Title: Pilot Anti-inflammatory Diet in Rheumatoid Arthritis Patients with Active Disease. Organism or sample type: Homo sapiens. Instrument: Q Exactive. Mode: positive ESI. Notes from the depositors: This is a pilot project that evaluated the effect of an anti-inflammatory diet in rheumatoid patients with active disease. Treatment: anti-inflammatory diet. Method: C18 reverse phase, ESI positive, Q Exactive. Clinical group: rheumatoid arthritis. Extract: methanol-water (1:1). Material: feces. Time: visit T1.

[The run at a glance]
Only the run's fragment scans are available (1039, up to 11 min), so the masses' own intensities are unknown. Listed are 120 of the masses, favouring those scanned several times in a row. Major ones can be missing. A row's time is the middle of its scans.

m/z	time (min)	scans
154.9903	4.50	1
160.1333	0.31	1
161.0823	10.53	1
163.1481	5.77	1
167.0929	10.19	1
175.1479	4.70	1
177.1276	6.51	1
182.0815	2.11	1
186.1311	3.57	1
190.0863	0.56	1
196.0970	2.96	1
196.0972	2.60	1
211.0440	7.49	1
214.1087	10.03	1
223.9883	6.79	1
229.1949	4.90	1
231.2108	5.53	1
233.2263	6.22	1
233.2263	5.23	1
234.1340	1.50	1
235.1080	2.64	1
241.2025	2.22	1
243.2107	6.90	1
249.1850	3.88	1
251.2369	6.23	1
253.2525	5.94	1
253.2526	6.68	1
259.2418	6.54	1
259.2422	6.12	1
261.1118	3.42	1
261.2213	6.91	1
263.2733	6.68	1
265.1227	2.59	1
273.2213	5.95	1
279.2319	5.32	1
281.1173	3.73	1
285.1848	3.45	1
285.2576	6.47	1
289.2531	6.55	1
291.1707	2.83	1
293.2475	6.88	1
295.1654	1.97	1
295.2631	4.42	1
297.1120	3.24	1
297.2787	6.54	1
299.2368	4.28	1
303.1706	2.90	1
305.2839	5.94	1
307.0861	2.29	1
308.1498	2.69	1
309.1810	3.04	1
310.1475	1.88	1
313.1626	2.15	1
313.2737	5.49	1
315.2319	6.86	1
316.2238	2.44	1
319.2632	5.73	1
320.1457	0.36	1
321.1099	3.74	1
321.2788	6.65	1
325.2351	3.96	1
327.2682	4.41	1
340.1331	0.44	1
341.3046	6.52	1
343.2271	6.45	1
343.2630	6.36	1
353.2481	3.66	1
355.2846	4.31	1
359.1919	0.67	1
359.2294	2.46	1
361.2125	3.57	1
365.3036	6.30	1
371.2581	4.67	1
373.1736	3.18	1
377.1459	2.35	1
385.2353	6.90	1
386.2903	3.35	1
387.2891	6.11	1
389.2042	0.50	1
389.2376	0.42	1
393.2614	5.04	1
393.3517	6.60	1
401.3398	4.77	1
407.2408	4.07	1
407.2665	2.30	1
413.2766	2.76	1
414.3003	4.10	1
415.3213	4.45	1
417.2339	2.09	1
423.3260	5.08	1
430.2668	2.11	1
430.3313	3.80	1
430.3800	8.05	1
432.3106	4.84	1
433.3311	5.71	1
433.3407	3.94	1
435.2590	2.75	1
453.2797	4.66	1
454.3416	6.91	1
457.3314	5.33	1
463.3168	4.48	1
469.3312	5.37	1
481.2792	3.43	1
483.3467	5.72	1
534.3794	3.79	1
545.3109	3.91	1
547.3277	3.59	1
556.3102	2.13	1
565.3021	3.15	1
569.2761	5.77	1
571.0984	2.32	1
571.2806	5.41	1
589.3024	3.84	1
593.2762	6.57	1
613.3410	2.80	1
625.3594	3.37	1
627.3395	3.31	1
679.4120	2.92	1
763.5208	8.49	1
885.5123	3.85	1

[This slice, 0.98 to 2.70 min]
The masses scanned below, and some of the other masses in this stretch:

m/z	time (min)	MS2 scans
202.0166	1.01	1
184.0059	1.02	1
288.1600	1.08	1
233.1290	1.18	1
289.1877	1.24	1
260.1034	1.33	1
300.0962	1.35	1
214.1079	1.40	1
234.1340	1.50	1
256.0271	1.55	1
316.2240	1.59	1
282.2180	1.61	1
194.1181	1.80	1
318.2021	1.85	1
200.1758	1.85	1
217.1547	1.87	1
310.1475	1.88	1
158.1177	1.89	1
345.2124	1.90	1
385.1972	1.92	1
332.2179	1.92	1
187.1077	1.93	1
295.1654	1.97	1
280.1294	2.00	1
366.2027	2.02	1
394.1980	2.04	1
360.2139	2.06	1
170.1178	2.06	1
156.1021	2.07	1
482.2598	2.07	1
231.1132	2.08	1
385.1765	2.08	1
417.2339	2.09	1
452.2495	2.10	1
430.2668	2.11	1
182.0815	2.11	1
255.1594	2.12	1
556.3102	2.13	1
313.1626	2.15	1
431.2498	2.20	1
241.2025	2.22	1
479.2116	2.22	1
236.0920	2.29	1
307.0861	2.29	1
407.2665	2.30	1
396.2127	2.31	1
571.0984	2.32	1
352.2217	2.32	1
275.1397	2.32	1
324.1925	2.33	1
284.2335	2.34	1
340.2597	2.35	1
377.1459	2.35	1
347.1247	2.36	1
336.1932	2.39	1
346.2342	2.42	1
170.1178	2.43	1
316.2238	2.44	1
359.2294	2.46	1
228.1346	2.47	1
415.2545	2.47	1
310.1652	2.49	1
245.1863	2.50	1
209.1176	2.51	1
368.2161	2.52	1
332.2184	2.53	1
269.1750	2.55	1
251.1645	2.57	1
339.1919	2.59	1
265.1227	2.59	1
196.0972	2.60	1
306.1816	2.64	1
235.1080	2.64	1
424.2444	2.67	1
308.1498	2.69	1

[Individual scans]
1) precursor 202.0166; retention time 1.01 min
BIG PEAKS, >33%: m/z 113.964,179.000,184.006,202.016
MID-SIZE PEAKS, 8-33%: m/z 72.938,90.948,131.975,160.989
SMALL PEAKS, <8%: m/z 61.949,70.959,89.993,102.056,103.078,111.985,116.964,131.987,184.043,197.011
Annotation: Likely iron adduct ion: FeC6H12NO3+.

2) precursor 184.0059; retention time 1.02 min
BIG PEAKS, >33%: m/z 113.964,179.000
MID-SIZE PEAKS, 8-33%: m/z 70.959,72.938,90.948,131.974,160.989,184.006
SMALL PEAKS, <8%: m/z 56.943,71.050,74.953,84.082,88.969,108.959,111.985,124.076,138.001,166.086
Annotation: Likely inorganic or metal-containing ion.

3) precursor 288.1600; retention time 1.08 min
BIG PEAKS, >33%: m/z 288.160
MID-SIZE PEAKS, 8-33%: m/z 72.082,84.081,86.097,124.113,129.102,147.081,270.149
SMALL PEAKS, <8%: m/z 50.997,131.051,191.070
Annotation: Ion formula probably C17H22NO3+.
Candidates for C17H21NO3 [M+H]+, with the chance of each: CN1C2CCC1CC(OC(=O)C=Cc1ccc(O)cc1)C2 (in silico), p=7%; CN1C2CCC1CC(OC(=O)C(C=O)c1ccccc1)C2, p=6%; not listed, p=87%
Peaks: 72.082: C4H10N+; 84.081: C5H10N+; 86.097: C5H12N+; 124.113: C8H14N+; 147.081: C10H11O+; 191.070: C11H11O3+; 270.149: C17H20NO2+; 288.160: C17H22NO3+ precursor

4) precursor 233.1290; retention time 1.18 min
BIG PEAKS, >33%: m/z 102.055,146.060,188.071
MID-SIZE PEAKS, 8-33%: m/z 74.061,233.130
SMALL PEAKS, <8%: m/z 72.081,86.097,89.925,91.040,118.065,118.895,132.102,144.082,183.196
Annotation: [M+H]+ of C13H16N2O2, probably 2-(dimethylamino)-3-(1H-indol-3-yl)propanoic acid, CN(C)C(Cc1c[nH]c2ccccc12)C(=O)O. Class: Indoles and derivatives.
Candidates for C13H16N2O2 [M+H]+, with the chance of each: 2-(dimethylamino)-3-(1H-indol-3-yl)propanoic acid, CN(C)C(Cc1c[nH]c2ccccc12)C(=O)O, p=76%; not listed, p=24%
Peaks: 74.061: C3H8NO+; 86.097: C5H12N+; 102.055: C4H8NO2+; 118.065: C8H8N+; 144.082: C10H10N+; 146.060: C9H8NO+; 188.071: C11H10NO2+; 233.130: C13H17N2O2+ precursor

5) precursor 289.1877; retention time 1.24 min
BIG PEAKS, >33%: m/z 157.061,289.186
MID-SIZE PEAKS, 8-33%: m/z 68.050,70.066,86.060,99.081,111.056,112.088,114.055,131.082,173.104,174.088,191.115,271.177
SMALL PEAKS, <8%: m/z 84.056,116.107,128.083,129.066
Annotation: Losses from the precursor: H2O to 271.177. Small ions: 174.088 C6H12N3O3+, 173.104 C6H13N4O2+, 157.061 C6H9N2O3+, 131.082 C5H11N2O2+, 129.066 C5H9N2O2+, 116.107 C6H14NO+, 114.055 C5H8NO2+, 111.056 C5H7N2O+, 99.081 C6H11O+, 86.060 C4H8NO+, 84.056 C3H6N3+, 70.066 C4H8N+, 68.050 C4H6N+.

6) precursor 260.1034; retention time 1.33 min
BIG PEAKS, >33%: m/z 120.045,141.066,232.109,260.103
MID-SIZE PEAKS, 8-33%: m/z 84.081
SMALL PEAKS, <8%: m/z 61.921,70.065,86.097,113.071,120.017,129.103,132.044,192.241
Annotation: Best formula C13H13N3O3 as [M+H]+; not identified further.
Peaks: 70.065: C4H8N+; 84.081: C5H10N+; 113.071: C5H9N2O+; 120.045: C7H6NO+; 141.066: C6H9N2O2+; 232.109: C12H14N3O2+; 260.103: C13H14N3O3+ precursor

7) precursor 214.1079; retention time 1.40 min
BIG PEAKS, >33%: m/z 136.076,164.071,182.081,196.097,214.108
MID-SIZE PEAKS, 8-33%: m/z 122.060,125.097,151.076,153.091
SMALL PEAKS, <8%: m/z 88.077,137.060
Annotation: Ion C10H16NO4+, likely [M+H]+ of C10H15NO4; structure open.
Peaks: 88.077: C4H10NO+; 122.060: C7H8NO+; 125.097: C8H13O+; 136.076: C8H10NO+; 137.060: C8H9O2+; 151.076: C9H11O2+; 153.091: C9H13O2+; 164.071: C9H10NO2+; 182.081: C9H12NO3+; 196.097: C10H14NO3+; 214.108: C10H16NO4+ precursor

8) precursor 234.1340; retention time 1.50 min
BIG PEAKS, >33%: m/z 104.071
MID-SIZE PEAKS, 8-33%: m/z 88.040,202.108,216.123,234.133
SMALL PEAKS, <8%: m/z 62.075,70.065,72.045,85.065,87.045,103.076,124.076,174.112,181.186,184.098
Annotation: Tentatively Methyl pantothenate, COC(=O)CCNC(=O)C(O)C(C)(C)CO (C10H19NO5, [M+H]+). Class: Carboxylic acids and derivatives.
Candidates for C10H19NO5 [M+H]+, with the chance of each: Methyl pantothenate, COC(=O)CCNC(=O)C(O)C(C)(C)CO, p=63%; not listed, p=37%
Peaks: 85.065: C5H9O+; 87.045: C4H7O2+; 88.040: C3H6NO2+; 103.076: C5H11O2+; 104.071: C4H10NO2+; 124.076: C7H10NO+; 174.112: C8H16NO3+; 184.098: C9H14NO3+; 202.108: C9H16NO4+; 216.123: C10H18NO4+; 234.133: C10H20NO5+ precursor

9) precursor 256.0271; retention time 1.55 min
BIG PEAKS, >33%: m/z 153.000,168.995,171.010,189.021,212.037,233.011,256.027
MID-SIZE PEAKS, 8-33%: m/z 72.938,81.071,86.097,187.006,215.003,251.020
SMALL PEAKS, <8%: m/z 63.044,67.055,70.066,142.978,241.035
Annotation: Likely iron adduct ion: FeC9H14NO4+.

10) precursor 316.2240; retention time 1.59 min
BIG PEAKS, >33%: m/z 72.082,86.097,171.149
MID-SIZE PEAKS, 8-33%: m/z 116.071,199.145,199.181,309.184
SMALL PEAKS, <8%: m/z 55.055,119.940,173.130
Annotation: Likely CC(C)C(N)C(=O)NC(C(=O)NC(C(=O)O)C(C)C)C(C)C or a close isomer (C15H29N3O4, [M+H]+). Class: Polypeptides.
Peaks: 55.055: C4H7+; 72.082: C4H10N+; 86.097: C5H12N+; 116.071: C5H10NO2+; 171.149: C9H19N2O+; 173.130: C8H17N2O2+; 199.145: C10H19N2O2+; 199.181: C11H23N2O+

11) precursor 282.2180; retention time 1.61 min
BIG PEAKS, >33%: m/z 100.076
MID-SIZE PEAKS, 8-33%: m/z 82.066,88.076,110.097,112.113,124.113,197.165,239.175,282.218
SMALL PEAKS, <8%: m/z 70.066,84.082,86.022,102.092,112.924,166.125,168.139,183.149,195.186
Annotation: Ion formula C15H28N3O2+; adduct and structure open.
Peaks: 70.066: C4H8N+; 82.066: C5H8N+; 88.076: C4H10NO+; 100.076: C5H10NO+; 102.092: C5H12NO+; 110.097: C7H12N+; 112.113: C7H14N+; 124.113: C8H14N+; 168.139: C10H18NO+; 183.149: C10H19N2O+; 195.186: C12H23N2+; 197.165: C11H21N2O+; 239.175: C13H23N2O2+; 282.218: C15H28N3O2+ precursor

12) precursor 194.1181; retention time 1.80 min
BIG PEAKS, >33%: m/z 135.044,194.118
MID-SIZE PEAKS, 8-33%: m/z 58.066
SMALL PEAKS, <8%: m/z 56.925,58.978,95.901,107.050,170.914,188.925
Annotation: Tentatively (4-carboxyphenyl)methyl-trimethylazanium, C[N+](C)(C)Cc1ccc(C(=O)O)cc1 (C11H16NO2, [M]+).
Candidates for C11H16NO2 [M]+, with the chance of each: (4-carboxyphenyl)methyl-trimethylazanium, C[N+](C)(C)Cc1ccc(C(=O)O)cc1, p=57%; (3-carboxyphenyl)methyl-trimethylazanium, C[N+](C)(C)Cc1cccc(C(=O)O)c1, p=6%; not listed, p=37%
Peaks: 58.066: C3H8N+; 107.050: C7H7O+; 135.044: C8H7O2+; 194.118: C11H16NO2+ precursor

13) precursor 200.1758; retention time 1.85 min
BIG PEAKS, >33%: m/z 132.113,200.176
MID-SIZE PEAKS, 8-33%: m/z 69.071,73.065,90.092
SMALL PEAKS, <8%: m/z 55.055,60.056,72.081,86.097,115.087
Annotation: Ion C10H22N3O+, likely [M+H]+ of C10H21N3O; structure open. Class: Organonitrogen compounds.
Candidates for C10H21N3O [M+H]+, with the chance of each: CC(C)=CCNC(=N)NCCCCO (in silico), p=13%; CC(C)=CCN(CCCCO)C(=N)N (in silico), p=3%; not listed, p=84%
Peaks: 69.071: C5H9+; 73.065: C4H9O+; 90.092: C4H12NO+; 132.113: C5H14N3O+; 200.176: C10H22N3O+ precursor

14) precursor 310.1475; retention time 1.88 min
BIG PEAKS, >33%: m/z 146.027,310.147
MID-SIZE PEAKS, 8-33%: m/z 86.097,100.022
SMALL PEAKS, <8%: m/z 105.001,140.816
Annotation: Ion C16H24NO3S+, likely [M+H]+ of C16H23NO3S; structure open.
Peaks: 86.097: C5H12N+; 100.022: C4H6NS+; 105.001: C3H5O2S+; 146.027: C5H8NO2S+; 310.147: C16H24NO3S+ precursor

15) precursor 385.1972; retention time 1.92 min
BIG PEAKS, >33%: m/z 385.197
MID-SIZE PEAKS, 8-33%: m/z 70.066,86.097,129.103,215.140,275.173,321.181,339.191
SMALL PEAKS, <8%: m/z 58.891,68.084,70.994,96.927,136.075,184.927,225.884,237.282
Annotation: Ion formula probably C18H29N2O7+. This scan alone may not settle the call.
Peaks: 70.066: C4H8N+; 86.097: C5H12N+; 129.103: C6H13N2O+; 215.140: C10H19N2O3+; 321.181: C17H25N2O4+; 385.197: C18H29N2O7+ precursor

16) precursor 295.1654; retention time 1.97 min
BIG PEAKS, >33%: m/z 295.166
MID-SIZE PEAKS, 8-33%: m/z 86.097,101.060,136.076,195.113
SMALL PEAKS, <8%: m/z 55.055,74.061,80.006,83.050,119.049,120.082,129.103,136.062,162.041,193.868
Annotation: Ion C15H23N2O4+, likely [M+H]+ of C15H22N2O4; structure open. Class: Carboxylic acids and derivatives.
Candidates for C15H22N2O4 [M+H]+, with the chance of each: H-Tyr-Ile-OH, CCC(C)C(NC(=O)C(N)Cc1ccc(O)cc1)C(=O)O, p=15%; H-Tyr-Leu-OH, CC(C)CC(NC(=O)C(N)Cc1ccc(O)cc1)C(=O)O, p=9%; not listed, p=76%
Peaks: 55.055: C4H7+; 74.061: C3H8NO+; 83.050: C5H7O+; 86.097: C5H12N+; 101.060: C5H9O2+; 119.049: C8H7O+; 120.082: C8H10N+; 129.103: C6H13N2O+; 136.076: C8H10NO+; 195.113: C10H15N2O2+; 295.166: C15H23N2O4+ precursor

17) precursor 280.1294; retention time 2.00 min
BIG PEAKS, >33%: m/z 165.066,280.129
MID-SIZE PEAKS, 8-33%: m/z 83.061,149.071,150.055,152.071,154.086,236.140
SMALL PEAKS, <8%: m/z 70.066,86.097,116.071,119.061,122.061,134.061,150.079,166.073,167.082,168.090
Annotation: Losses from the precursor: CO2 to 236.140. Formula candidates: C13H18N3O4+, score 0.82. The first would be C13H17N3O4 as [M+H]+. Assuming C13H18N3O4+: assigned ions: 236.140 C12H18N3O2+, 167.082 C8H11N2O2+, 165.066 C8H9N2O2+, 154.086 C8H12NO2+, 152.071 C8H10NO2+, 150.055 C8H8NO2+, 149.071 C8H9N2O+, 119.061 C7H7N2+, 83.061 C4H7N2+.

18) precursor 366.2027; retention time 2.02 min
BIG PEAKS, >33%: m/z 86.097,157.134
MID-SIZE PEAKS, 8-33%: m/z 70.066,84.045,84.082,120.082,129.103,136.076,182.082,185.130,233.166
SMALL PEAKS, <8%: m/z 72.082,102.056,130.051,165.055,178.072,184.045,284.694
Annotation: Ion C18H28N3O5+, likely [M+H]+ of C18H27N3O5; structure open. Class: Polypeptides.
Candidates for C18H27N3O5 [M+H]+, with the chance of each: Ile-Ala-Tyr, CCC(C)C(N)C(=O)NC(C)C(=O)NC(Cc1ccc(O)cc1)C(=O)O, p=17%; Ala-Ile-Tyr, CCC(C)C(NC(=O)C(C)N)C(=O)NC(Cc1ccc(O)cc1)C(=O)O, p=10%; Leu-Ala-Tyr, CC(C)CC(N)C(=O)NC(C)C(=O)NC(Cc1ccc(O)cc1)C(=O)O, p=6%; not listed, p=67%
Peaks: 70.066: C4H8N+; 72.082: C4H10N+; 84.045: C4H6NO+; 84.082: C5H10N+; 86.097: C5H12N+; 102.056: C4H8NO2+; 120.082: C8H10N+; 129.103: C6H13N2O+; 130.051: C5H8NO3+; 136.076: C8H10NO+; 157.134: C8H17N2O+; 165.055: C9H9O3+; 178.072: C6H12NO5+; 182.082: C9H12NO3+; 185.130: C9H17N2O2+; 233.166: C14H21N2O+

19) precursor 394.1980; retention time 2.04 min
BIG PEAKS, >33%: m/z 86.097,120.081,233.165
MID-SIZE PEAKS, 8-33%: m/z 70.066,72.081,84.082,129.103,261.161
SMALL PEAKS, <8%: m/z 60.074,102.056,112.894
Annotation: [M+H]+ of C19H27N3O6; a weak lead is Ile-Phe-Asp, CCC(C)C(N)C(=O)NC(Cc1ccccc1)C(=O)NC(CC(=O)O)C(=O)O or something close to it. Class: Carboxylic acids and derivatives.
Peaks: 70.066: C4H8N+; 72.081: C4H10N+; 84.082: C5H10N+; 86.097: C5H12N+; 102.056: C4H8NO2+; 120.081: C8H10N+; 129.103: C6H13N2O+; 233.165: C14H21N2O+; 261.161: C15H21N2O2+

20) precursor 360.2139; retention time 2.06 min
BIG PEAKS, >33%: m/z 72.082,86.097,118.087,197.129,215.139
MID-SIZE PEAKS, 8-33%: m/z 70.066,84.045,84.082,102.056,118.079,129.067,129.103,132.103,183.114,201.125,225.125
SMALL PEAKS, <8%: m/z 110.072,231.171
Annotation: [M+H]+ of C16H29N3O6; a weak lead is Glu-Ile-Val, CCC(C)C(NC(=O)C(N)CCC(=O)O)C(=O)NC(C(=O)O)C(C)C or something close to it. Class: Polypeptides.
Candidates for C16H29N3O6 [M+H]+, with the chance of each: Glu-Ile-Val, CCC(C)C(NC(=O)C(N)CCC(=O)O)C(=O)NC(C(=O)O)C(C)C, p=34%; Glu-Leu-Val, CC(C)CC(NC(=O)C(N)CCC(=O)O)C(=O)NC(C(=O)O)C(C)C, p=9%; not listed, p=57%
Peaks: 70.066: C4H8N+; 72.082: C4H10N+; 84.045: C4H6NO+; 84.082: C5H10N+; 86.097: C5H12N+; 102.056: C4H8NO2+; 110.072: C5H8N3+; 118.079: C9H10+•; 118.087: C5H12NO2+; 129.067: C5H9N2O2+; 129.103: C6H13N2O+; 132.103: C6H14NO2+; 183.114: C9H15N2O2+; 197.129: C10H17N2O2+; 201.125: C9H17N2O3+; 215.139: C10H19N2O3+; 225.125: C11H17N2O3+; 231.171: C11H23N2O3+

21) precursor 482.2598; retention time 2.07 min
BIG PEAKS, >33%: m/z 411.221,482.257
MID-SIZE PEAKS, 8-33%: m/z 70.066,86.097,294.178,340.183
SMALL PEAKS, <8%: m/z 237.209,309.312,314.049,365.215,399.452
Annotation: Ion formula probably C20H37N5NaO7+.
Peaks: 70.066: C4H8N+; 86.097: C5H12N+; 294.178: C10H24N5O5+; 340.183: C11H26N5O7+; 411.221: C17H32N4NaO6+; 482.257: C20H37N5NaO7+ precursor

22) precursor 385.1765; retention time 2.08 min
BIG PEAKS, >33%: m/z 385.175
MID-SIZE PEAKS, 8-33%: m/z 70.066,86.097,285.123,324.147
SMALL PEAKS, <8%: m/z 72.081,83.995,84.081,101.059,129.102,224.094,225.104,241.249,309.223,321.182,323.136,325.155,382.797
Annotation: Formula candidates: C21H25N2O5+, score 0.59. The first would be C21H24N2O5 as [M+H]+. Assuming C21H25N2O5+: fragment formulas: 325.155 C19H21N2O3+, 285.123 C16H17N2O3+, 225.104 C14H13N2O+, 129.102 C6H13N2O+, 101.059 C5H9O2+, 86.097 C5H12N+, 84.081 C5H10N+, 72.081 C4H10N+, 70.066 C4H8N+.

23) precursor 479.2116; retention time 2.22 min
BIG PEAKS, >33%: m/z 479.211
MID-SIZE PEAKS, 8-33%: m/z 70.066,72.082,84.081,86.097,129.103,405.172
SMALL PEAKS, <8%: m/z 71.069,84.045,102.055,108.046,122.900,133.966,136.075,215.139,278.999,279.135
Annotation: Ion formula probably C20H32N4NaO8+. This ion alone may not settle the call.
Peaks: 70.066: C4H8N+; 72.082: C4H10N+; 84.045: C4H6NO+; 84.081: C5H10N+; 86.097: C5H12N+; 102.055: C4H8NO2+; 108.046: C6H6NO+; 129.103: C6H13N2O+; 136.075: C6H8N4+•; 215.139: C10H19N2O3+; 278.999: C9H6NNaO8+•; 479.211: C20H32N4NaO8+ precursor

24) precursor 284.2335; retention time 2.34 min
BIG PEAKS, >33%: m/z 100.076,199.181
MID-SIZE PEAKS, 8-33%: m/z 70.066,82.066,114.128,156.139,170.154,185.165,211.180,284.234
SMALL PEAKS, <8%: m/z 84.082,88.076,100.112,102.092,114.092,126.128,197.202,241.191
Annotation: Small ions: 170.154 C10H20NO+, 156.139 C9H18NO+, 114.128 C7H16N+, 114.092 C6H12NO+, 100.076 C5H10NO+, 84.082 C5H10N+, 82.066 C5H8N+, 70.066 C4H8N+. Formula candidates: C15H30N3O2+, score 0.49.

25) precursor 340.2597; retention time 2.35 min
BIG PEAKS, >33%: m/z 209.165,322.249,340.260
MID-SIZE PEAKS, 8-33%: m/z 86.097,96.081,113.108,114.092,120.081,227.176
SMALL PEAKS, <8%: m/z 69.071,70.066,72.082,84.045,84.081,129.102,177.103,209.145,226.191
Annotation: [M+H]+ of C18H33N3O3, probably O=C1CCCCCNC(=O)CCCCCNC(=O)CCCCCN1. Class: Lactams.
Candidates for C18H33N3O3 [M+H]+, with the chance of each: O=C1CCCCCNC(=O)CCCCCNC(=O)CCCCCN1, p=74%; not listed, p=26%
Peaks: 69.071: C5H9+; 70.066: C4H8N+; 72.082: C4H10N+; 84.081: C5H10N+; 86.097: C5H12N+; 96.081: C6H10N+; 113.108: C6H13N2+; 114.092: C6H12NO+; 120.081: C8H10N+; 129.102: C6H13N2O+; 177.103: C10H13N2O+; 209.165: C12H21N2O+; 226.191: C12H24N3O+; 227.176: C12H23N2O2+; 322.249: C18H32N3O2+; 340.260: C18H34N3O3+ precursor

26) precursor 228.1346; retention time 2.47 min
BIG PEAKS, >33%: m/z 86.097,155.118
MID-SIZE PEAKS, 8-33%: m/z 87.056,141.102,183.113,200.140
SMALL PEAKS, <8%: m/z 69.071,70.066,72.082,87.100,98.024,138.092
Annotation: Ion formula probably C10H18N3O3+. This spectrum alone may not be enough to confirm it.
Peaks: 70.066: C4H8N+; 86.097: C5H12N+; 87.056: C3H7N2O+; 98.024: C4H4NO2+; 138.092: C8H12NO+; 141.102: C7H13N2O+; 155.118: C8H15N2O+; 183.113: C9H15N2O2+; 200.140: C9H18N3O2+

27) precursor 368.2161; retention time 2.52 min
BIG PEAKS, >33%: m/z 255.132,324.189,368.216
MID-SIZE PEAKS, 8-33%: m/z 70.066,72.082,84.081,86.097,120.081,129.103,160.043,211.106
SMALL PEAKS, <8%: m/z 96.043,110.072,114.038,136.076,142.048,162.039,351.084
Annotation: Ion C16H31N3NaO5+, likely [M+Na]+ of C16H31N3O5; structure open.
Peaks: 70.066: C4H8N+; 72.082: C4H10N+; 84.081: C5H10N+; 86.097: C5H12N+; 96.043: C3H7NNaO+; 110.072: C5H8N3+; 120.081: C8H10N+; 129.103: C6H13N2O+; 136.076: C8H10NO+; 142.048: C4H9NNaO3+; 211.106: C8H16N2NaO3+; 255.132: C10H20N2NaO4+; 324.189: C14H27N3NaO4+; 368.216: C16H31N3NaO5+ precursor

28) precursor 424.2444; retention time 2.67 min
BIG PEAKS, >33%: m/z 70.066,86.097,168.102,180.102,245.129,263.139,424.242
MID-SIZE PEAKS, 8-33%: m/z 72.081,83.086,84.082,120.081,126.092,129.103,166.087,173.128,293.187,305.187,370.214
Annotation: Ion formula probably C21H34N3O6+.
Peaks: 70.066: C4H8N+; 72.081: C4H10N+; 83.086: C6H11+; 84.082: C5H10N+; 86.097: C5H12N+; 120.081: C8H10N+; 126.092: C7H12NO+; 129.103: C6H13N2O+; 166.087: C9H12NO2+; 168.102: C9H14NO2+; 173.128: C8H17N2O2+; 180.102: C10H14NO2+; 245.129: C14H17N2O2+; 263.139: C14H19N2O3+; 293.187: C16H25N2O3+; 305.187: C17H25N2O3+; 370.214: C21H28N3O3+; 424.242: C21H34N3O6+ precursor

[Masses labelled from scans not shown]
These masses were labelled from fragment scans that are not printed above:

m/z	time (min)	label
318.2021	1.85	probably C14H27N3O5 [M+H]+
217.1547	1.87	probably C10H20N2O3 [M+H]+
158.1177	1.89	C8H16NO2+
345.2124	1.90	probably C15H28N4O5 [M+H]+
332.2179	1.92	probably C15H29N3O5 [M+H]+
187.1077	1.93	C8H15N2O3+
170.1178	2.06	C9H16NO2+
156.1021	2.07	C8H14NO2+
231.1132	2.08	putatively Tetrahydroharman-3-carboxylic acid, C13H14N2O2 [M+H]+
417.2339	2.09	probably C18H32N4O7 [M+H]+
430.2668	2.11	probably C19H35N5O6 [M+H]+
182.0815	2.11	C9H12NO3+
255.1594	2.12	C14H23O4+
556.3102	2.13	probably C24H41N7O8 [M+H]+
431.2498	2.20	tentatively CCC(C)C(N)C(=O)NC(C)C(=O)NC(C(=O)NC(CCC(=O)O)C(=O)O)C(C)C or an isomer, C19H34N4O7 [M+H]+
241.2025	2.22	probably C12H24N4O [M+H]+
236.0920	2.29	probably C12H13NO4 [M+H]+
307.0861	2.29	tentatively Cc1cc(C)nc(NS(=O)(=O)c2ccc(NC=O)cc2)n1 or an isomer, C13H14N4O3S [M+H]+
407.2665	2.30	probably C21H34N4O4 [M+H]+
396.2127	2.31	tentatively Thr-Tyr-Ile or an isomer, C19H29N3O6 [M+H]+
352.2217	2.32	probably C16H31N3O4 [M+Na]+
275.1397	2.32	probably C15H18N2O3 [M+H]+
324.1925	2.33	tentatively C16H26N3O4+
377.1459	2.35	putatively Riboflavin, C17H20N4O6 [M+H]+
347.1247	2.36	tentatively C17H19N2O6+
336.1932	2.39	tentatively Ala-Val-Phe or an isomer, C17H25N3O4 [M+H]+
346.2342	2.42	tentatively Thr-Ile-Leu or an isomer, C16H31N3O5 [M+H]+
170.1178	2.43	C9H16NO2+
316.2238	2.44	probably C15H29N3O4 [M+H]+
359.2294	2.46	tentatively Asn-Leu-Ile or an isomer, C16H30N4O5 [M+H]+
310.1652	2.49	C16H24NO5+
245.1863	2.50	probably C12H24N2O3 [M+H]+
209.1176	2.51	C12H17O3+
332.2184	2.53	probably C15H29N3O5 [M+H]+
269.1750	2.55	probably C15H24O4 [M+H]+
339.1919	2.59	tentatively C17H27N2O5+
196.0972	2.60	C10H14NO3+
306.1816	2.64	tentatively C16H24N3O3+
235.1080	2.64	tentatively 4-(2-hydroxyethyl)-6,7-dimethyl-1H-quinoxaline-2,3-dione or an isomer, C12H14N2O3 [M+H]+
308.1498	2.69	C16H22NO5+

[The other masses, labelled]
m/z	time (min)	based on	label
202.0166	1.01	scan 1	probably an iron adduct ion
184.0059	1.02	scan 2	probably an inorganic or metal-containing ion
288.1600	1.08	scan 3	tentatively C17H22NO3+
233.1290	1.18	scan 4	likely 2-(dimethylamino)-3-(1H-indol-3-yl)propanoic acid, C13H16N2O2 [M+H]+
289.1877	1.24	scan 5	no label
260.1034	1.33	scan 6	probably C13H13N3O3 [M+H]+
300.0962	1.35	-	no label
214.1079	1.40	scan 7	probably C10H15NO4 [M+H]+
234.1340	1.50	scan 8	tentatively Methyl pantothenate, C10H19NO5 [M+H]+
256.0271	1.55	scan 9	probably an iron adduct ion
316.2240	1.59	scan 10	likely CC(C)C(N)C(=O)NC(C(=O)NC(C(=O)O)C(C)C)C(C)C or an isomer, C15H29N3O4 [M+H]+
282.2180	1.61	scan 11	C15H28N3O2+
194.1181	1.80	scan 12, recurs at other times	tentatively (4-carboxyphenyl)methyl-trimethylazanium, C11H16NO2 [M]+, usually a lab contaminant (perhaps background, or a peak's tail)
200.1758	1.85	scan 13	probably C10H21N3O [M+H]+
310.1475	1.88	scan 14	probably C16H23NO3S [M+H]+
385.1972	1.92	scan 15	tentatively C18H29N2O7+
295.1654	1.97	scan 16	probably C15H22N2O4 [M+H]+
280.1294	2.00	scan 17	no label
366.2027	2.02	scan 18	probably C18H27N3O5 [M+H]+
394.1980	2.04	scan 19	tentatively Ile-Phe-Asp or an isomer, C19H27N3O6 [M+H]+
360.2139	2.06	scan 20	tentatively Glu-Ile-Val or an isomer, C16H29N3O6 [M+H]+
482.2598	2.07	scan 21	tentatively C20H37N5NaO7+
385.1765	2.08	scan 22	no label
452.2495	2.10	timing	probably [M+Na]+ of the molecule that gives 430.2668 (C19H35N5O6)
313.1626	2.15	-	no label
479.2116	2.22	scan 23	tentatively C20H32N4NaO8+
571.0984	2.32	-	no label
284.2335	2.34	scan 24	no label
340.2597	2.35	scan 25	likely O=C1CCCCCNC(=O)CCCCCNC(=O)CCCCCN1, C18H33N3O3 [M+H]+, usually a lab contaminant
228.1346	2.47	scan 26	tentatively C10H18N3O3+
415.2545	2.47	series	likely an ethoxylated polymer, in a series 44.026 Da apart in neutral mass
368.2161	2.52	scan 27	probably C16H31N3O5 [M+Na]+
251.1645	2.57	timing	probably [M+H-H2O]+ of the molecule that gives 269.1750 (C15H24O4)
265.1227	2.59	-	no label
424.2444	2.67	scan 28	tentatively C21H34N3O6+

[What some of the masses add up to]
- At 2.11 min, 2 masses probably come from one molecule, C19H35N5O6: 430.2668 [M+H]+ and 452.2495 [M+Na]+.
- At 2.55 min, 2 masses probably come from one molecule, C15H24O4: 269.1750 [M+H]+ and 251.1645 [M+H-H2O]+.